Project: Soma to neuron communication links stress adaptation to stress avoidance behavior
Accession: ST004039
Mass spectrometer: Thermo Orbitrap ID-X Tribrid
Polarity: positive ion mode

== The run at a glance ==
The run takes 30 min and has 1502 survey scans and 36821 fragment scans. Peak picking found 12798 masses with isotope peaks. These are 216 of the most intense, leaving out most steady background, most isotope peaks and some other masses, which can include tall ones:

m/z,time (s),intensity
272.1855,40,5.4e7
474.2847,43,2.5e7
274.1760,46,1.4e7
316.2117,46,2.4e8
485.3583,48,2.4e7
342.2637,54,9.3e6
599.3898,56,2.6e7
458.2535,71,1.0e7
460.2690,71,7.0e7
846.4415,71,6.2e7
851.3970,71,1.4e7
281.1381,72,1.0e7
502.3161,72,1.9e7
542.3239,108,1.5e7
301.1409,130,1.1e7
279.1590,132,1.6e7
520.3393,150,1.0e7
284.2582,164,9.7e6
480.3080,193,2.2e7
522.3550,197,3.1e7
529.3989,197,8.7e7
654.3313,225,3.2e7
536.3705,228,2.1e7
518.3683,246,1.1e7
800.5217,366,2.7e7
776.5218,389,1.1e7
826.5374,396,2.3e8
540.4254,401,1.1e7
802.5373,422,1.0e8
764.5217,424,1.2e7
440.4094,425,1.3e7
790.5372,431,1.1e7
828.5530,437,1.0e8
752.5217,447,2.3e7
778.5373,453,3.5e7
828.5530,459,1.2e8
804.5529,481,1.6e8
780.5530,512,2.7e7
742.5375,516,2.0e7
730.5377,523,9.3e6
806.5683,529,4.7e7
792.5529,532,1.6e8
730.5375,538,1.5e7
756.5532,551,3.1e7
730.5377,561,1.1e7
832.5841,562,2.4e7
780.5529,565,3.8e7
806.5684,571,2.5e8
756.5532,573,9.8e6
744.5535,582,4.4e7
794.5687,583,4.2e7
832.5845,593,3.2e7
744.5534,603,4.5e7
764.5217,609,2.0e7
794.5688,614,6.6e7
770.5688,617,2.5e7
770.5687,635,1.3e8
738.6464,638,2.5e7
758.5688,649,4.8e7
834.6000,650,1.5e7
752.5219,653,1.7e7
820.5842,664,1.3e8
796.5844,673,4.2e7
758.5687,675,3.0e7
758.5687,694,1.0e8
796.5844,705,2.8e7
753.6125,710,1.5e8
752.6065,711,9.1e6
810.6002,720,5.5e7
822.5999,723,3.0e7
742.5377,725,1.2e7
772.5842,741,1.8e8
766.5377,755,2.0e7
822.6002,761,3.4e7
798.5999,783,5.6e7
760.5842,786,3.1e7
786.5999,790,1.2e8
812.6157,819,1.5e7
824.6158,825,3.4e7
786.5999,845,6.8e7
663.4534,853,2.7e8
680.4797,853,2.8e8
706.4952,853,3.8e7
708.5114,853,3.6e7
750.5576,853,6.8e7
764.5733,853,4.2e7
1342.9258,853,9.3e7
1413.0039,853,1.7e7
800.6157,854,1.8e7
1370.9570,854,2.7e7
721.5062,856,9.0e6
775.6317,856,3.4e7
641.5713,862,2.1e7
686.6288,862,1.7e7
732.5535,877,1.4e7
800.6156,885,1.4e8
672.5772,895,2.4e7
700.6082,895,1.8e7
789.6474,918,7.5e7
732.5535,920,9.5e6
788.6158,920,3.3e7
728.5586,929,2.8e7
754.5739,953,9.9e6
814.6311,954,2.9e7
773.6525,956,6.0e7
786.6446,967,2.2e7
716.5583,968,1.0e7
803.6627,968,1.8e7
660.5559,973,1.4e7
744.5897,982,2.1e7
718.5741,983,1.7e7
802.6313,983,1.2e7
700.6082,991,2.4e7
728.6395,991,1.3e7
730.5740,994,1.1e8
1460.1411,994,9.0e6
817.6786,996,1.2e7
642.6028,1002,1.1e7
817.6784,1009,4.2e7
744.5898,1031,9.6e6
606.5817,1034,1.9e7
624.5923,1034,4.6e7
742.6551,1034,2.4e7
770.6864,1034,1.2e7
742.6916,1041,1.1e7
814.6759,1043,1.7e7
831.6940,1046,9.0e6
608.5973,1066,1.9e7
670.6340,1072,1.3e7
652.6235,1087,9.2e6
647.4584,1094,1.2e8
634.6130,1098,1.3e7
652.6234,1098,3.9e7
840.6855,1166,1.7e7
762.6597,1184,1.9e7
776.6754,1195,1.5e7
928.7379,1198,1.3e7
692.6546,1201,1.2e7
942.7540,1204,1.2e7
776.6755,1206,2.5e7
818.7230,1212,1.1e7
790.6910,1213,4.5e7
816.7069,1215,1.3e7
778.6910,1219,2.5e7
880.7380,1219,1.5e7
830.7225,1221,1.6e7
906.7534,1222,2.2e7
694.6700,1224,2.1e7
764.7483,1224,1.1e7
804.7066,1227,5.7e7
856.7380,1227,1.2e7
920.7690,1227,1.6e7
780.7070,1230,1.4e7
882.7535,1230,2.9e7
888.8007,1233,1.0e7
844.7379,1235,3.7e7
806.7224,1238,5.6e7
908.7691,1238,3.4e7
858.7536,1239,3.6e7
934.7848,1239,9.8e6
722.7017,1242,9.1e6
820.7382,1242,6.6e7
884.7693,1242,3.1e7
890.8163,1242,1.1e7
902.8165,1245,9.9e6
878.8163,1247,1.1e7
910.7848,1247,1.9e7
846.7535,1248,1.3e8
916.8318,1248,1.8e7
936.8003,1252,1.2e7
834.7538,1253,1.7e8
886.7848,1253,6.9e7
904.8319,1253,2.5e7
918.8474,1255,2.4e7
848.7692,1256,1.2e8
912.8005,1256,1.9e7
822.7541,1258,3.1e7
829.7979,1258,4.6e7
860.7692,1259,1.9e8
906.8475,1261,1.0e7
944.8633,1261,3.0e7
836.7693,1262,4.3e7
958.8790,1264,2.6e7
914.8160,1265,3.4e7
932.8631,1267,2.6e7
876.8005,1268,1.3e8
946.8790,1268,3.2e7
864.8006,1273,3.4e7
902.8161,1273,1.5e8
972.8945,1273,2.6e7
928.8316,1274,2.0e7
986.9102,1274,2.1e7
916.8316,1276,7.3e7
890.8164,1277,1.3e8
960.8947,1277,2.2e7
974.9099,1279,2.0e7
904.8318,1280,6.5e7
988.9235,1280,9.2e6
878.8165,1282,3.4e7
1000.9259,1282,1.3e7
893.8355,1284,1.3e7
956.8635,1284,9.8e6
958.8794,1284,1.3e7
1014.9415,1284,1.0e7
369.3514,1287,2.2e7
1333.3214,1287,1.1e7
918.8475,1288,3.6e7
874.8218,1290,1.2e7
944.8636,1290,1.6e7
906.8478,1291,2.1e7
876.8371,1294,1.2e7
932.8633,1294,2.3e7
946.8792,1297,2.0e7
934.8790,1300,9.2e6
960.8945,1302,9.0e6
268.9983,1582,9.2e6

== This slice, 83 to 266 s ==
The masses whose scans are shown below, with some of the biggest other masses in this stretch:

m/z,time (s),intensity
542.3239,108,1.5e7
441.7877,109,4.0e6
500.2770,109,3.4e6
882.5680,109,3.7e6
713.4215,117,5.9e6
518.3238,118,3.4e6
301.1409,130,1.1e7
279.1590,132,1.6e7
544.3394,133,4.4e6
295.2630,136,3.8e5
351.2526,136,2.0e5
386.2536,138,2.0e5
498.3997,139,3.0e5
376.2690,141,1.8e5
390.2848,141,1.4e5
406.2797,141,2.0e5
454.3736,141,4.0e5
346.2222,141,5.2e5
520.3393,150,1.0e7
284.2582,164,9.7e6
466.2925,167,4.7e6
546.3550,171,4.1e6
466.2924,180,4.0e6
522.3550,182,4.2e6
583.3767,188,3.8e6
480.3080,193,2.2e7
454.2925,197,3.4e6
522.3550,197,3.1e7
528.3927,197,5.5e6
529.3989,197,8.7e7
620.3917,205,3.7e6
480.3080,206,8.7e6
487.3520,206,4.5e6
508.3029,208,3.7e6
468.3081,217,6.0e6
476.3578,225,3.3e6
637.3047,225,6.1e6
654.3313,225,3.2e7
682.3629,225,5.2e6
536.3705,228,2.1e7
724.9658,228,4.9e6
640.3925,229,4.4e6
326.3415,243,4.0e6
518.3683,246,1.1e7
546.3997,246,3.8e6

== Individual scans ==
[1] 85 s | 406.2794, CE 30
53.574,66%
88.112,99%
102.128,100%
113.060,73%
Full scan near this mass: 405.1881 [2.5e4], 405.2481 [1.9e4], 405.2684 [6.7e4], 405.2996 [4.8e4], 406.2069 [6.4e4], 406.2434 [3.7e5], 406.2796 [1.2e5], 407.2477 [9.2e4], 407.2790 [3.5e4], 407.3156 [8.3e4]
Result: Best ion formula, uncertain: C20H40NO7+. A better scan would help confirm this. Confidence 0.87. The spectrum may be mixed.

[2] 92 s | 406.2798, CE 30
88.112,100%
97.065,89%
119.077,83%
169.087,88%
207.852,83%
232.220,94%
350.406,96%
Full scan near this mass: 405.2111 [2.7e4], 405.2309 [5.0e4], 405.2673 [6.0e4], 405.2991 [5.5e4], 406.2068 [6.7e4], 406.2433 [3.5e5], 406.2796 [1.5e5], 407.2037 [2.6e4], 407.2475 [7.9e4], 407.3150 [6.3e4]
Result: Best ion formula, uncertain: C20H40NO7+. A better scan would help confirm this. The spectrum may be mixed.

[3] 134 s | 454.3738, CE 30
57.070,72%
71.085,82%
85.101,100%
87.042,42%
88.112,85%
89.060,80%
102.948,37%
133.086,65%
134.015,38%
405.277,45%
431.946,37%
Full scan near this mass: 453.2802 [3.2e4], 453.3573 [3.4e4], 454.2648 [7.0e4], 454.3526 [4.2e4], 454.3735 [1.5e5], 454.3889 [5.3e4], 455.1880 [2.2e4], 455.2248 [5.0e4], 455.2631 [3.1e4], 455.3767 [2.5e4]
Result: Best ion formula, uncertain: C23H52NO7+. Confidence 0.80. The spectrum may be mixed.

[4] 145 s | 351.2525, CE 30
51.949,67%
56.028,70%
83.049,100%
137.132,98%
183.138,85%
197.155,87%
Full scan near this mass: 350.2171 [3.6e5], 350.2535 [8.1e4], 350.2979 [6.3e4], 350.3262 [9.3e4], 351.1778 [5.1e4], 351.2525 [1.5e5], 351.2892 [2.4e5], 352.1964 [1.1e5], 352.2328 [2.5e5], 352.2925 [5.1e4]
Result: Composition C21H35O4+; not identified further. A better scan would help confirm this. Confidence 0.91. The spectrum may be mixed.

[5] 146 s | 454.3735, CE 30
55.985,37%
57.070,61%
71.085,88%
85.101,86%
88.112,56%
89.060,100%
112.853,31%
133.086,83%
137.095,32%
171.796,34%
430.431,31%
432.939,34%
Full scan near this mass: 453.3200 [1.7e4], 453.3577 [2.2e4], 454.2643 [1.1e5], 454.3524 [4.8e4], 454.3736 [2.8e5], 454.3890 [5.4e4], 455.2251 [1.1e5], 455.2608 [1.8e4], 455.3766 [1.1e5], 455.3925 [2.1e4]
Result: Best ion formula, uncertain: C23H52NO7+. Confidence 0.80.

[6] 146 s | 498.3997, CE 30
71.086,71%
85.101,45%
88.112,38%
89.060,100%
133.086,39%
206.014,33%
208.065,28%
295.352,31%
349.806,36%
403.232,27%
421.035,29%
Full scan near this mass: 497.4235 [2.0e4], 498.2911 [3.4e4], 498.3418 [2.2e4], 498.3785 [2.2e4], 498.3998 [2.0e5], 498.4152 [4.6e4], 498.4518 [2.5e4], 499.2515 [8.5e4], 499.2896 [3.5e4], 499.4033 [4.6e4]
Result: Best ion formula, uncertain: C25H56NO8+. Confidence 0.85. Class: Organooxygen compounds.

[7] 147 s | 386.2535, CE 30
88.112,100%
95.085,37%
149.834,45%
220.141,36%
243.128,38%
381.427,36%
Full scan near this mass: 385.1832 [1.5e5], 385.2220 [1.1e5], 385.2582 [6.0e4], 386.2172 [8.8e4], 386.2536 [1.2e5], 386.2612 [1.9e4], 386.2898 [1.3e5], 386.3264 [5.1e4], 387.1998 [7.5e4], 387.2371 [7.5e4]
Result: Best ion formula, uncertain: C20H36NO6+. A better scan would help confirm this. Much of the strong signal is not assigned to this ion. The spectrum may be mixed.

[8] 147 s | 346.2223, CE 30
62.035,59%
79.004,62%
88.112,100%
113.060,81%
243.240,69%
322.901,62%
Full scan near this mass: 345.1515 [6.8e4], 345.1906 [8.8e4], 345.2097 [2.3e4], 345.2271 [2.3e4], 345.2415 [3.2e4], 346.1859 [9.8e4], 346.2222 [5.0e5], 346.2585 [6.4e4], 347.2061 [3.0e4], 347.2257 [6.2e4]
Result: Best ion formula, uncertain: C17H32NO6+. A better scan would help confirm this. Confidence 0.89.

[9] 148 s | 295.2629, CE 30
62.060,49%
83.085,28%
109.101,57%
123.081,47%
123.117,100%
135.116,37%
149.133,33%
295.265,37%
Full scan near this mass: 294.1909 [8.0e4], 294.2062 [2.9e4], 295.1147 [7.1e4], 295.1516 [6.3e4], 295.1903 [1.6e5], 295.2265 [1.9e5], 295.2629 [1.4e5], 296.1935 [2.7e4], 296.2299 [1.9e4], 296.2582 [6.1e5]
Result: Composition C19H35O2+; not identified further. Confidence 0.92.

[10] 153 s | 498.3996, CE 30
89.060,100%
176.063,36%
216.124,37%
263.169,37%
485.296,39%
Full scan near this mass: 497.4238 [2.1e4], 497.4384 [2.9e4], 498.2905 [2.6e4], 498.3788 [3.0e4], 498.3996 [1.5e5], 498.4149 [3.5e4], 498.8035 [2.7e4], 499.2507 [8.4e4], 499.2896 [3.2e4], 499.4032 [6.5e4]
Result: Best ion formula, uncertain: C25H56NO8+. A better scan would help confirm this.

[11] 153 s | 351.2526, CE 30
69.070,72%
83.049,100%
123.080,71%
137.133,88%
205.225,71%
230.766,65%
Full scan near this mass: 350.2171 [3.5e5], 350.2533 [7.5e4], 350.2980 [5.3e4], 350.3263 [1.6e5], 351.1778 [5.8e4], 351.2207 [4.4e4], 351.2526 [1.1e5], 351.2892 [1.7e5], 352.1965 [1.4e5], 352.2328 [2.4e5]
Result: Assigned ions: 137.133 C10H17+, 123.080 C8H11O+, 83.049 C5H7O+, 69.070 C5H9+. Best ion formula, uncertain: C21H35O4+. Confidence 0.81. The spectrum may be mixed.
Possible structures for C21H34O4 [M+H]+ (probability):
- 0.16 CC1CCC(C(C)C)C2(C1)OCCC(CC1CC=CC(CC=O)O1)O2
- 0.03 CC(=CCO)CCC1OC1(CO)CCC=C(C)C(=O)C=C(C)C(C)C
- 0.81 not listed

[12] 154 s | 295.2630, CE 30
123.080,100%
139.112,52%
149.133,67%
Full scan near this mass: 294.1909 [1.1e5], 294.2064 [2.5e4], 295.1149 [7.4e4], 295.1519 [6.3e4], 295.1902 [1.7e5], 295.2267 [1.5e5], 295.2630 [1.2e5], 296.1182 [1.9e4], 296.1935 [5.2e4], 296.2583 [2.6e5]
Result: Composition C19H35O2+; not identified further. Confidence 0.94.

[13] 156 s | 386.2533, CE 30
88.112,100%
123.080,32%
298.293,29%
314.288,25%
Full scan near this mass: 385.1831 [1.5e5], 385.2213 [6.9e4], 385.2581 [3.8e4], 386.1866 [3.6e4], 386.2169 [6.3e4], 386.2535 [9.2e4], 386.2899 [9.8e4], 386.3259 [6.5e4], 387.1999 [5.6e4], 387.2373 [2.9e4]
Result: Best ion formula, uncertain: C20H36NO6+. A better scan would help confirm this. Confidence 0.87. The spectrum may be mixed.

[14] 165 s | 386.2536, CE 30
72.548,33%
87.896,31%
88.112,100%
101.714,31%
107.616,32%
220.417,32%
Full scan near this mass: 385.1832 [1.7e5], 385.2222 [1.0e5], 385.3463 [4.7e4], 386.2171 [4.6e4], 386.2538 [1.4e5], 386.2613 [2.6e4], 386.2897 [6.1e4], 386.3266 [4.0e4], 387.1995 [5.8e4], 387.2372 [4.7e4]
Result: Best ion formula, uncertain: C20H36NO6+. A better scan would help confirm this. Much of the strong signal is not assigned to this ion. The spectrum may be mixed.

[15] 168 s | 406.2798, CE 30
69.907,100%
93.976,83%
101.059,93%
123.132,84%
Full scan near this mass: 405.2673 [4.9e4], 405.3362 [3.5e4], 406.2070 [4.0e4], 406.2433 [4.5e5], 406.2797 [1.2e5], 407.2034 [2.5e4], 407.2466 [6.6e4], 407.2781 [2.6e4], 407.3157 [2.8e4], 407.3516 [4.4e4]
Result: Best ion formula, uncertain: C20H40NO7+. This ion alone may not settle the call. Much of the strong signal is not assigned to this ion. The spectrum may be mixed.

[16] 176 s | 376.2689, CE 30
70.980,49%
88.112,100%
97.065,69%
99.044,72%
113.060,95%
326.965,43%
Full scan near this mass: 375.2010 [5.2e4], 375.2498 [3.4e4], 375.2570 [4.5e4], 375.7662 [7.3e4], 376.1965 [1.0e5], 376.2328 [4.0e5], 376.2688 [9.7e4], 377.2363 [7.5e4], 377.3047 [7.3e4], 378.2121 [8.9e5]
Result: Best ion formula, uncertain: C19H38NO6+. Confidence 0.68. The spectrum may be mixed.

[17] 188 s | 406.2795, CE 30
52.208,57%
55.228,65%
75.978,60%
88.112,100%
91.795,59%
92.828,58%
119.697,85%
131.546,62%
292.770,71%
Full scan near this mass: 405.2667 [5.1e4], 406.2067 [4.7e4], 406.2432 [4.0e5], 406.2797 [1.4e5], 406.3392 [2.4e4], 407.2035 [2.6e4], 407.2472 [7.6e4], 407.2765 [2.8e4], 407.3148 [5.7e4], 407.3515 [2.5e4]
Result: Best ion formula, uncertain: C20H40NO7+. A better scan would help confirm this. Much of the strong signal is not assigned to this ion. The spectrum may be mixed.

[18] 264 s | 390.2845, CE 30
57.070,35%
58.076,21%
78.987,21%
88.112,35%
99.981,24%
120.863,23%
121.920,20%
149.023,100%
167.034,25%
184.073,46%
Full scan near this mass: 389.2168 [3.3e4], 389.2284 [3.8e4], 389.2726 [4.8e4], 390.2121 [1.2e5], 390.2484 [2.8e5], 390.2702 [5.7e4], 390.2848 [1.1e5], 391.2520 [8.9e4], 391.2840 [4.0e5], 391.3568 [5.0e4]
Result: Low-mass fragments fit 88.112 C5H14N+, 57.070 C4H9+. The spectrum may be mixed.

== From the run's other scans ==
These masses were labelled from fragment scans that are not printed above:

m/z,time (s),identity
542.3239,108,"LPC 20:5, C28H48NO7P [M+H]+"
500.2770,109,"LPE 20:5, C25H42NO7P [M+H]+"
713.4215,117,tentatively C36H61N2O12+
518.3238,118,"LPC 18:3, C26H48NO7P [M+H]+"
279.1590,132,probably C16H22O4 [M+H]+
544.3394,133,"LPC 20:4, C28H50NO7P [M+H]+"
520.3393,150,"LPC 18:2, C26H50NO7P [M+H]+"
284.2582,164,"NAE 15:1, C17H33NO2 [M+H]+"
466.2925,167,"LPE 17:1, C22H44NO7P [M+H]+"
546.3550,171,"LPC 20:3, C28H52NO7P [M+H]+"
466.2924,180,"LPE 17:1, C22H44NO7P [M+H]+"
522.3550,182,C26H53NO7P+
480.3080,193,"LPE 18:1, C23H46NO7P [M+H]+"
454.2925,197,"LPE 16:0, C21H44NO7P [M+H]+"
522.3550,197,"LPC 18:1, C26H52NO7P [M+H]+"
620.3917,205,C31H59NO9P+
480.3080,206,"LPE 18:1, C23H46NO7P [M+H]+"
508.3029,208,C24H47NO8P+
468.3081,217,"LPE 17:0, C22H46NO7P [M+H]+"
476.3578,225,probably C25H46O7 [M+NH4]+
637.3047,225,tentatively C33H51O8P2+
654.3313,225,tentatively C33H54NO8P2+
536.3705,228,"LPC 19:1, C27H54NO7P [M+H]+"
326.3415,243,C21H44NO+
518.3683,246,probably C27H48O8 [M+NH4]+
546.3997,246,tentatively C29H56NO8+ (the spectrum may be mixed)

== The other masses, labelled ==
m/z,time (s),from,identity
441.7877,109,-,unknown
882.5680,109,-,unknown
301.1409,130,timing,probably [M+Na]+ of the molecule that gives 279.1590 (C16H22O4)
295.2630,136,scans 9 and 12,C19H35O2+
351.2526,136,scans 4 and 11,probably C21H35O4+ (the spectrum may be mixed)
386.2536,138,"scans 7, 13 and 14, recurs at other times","tentatively C20H36NO6+ (the spectrum may be mixed) (perhaps background, or a peak's tail)"
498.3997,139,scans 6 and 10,tentatively C25H56NO8+
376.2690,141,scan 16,tentatively C19H38NO6+ (the spectrum may be mixed)
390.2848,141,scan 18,unknown
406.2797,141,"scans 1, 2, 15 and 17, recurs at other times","tentatively C20H40NO7+ (the spectrum may be mixed) (perhaps background, or a peak's tail)"
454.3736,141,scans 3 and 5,tentatively C23H52NO7+ (the spectrum may be mixed)
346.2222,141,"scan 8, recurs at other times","tentatively C17H32NO6+ (perhaps background, or a peak's tail)"
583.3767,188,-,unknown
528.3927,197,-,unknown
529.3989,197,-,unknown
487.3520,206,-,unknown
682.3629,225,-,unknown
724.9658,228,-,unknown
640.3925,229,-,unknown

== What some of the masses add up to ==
- At 132 s, 2 masses probably come from one molecule, C16H22O4: 279.1590 [M+H]+ and 301.1409 [M+Na]+.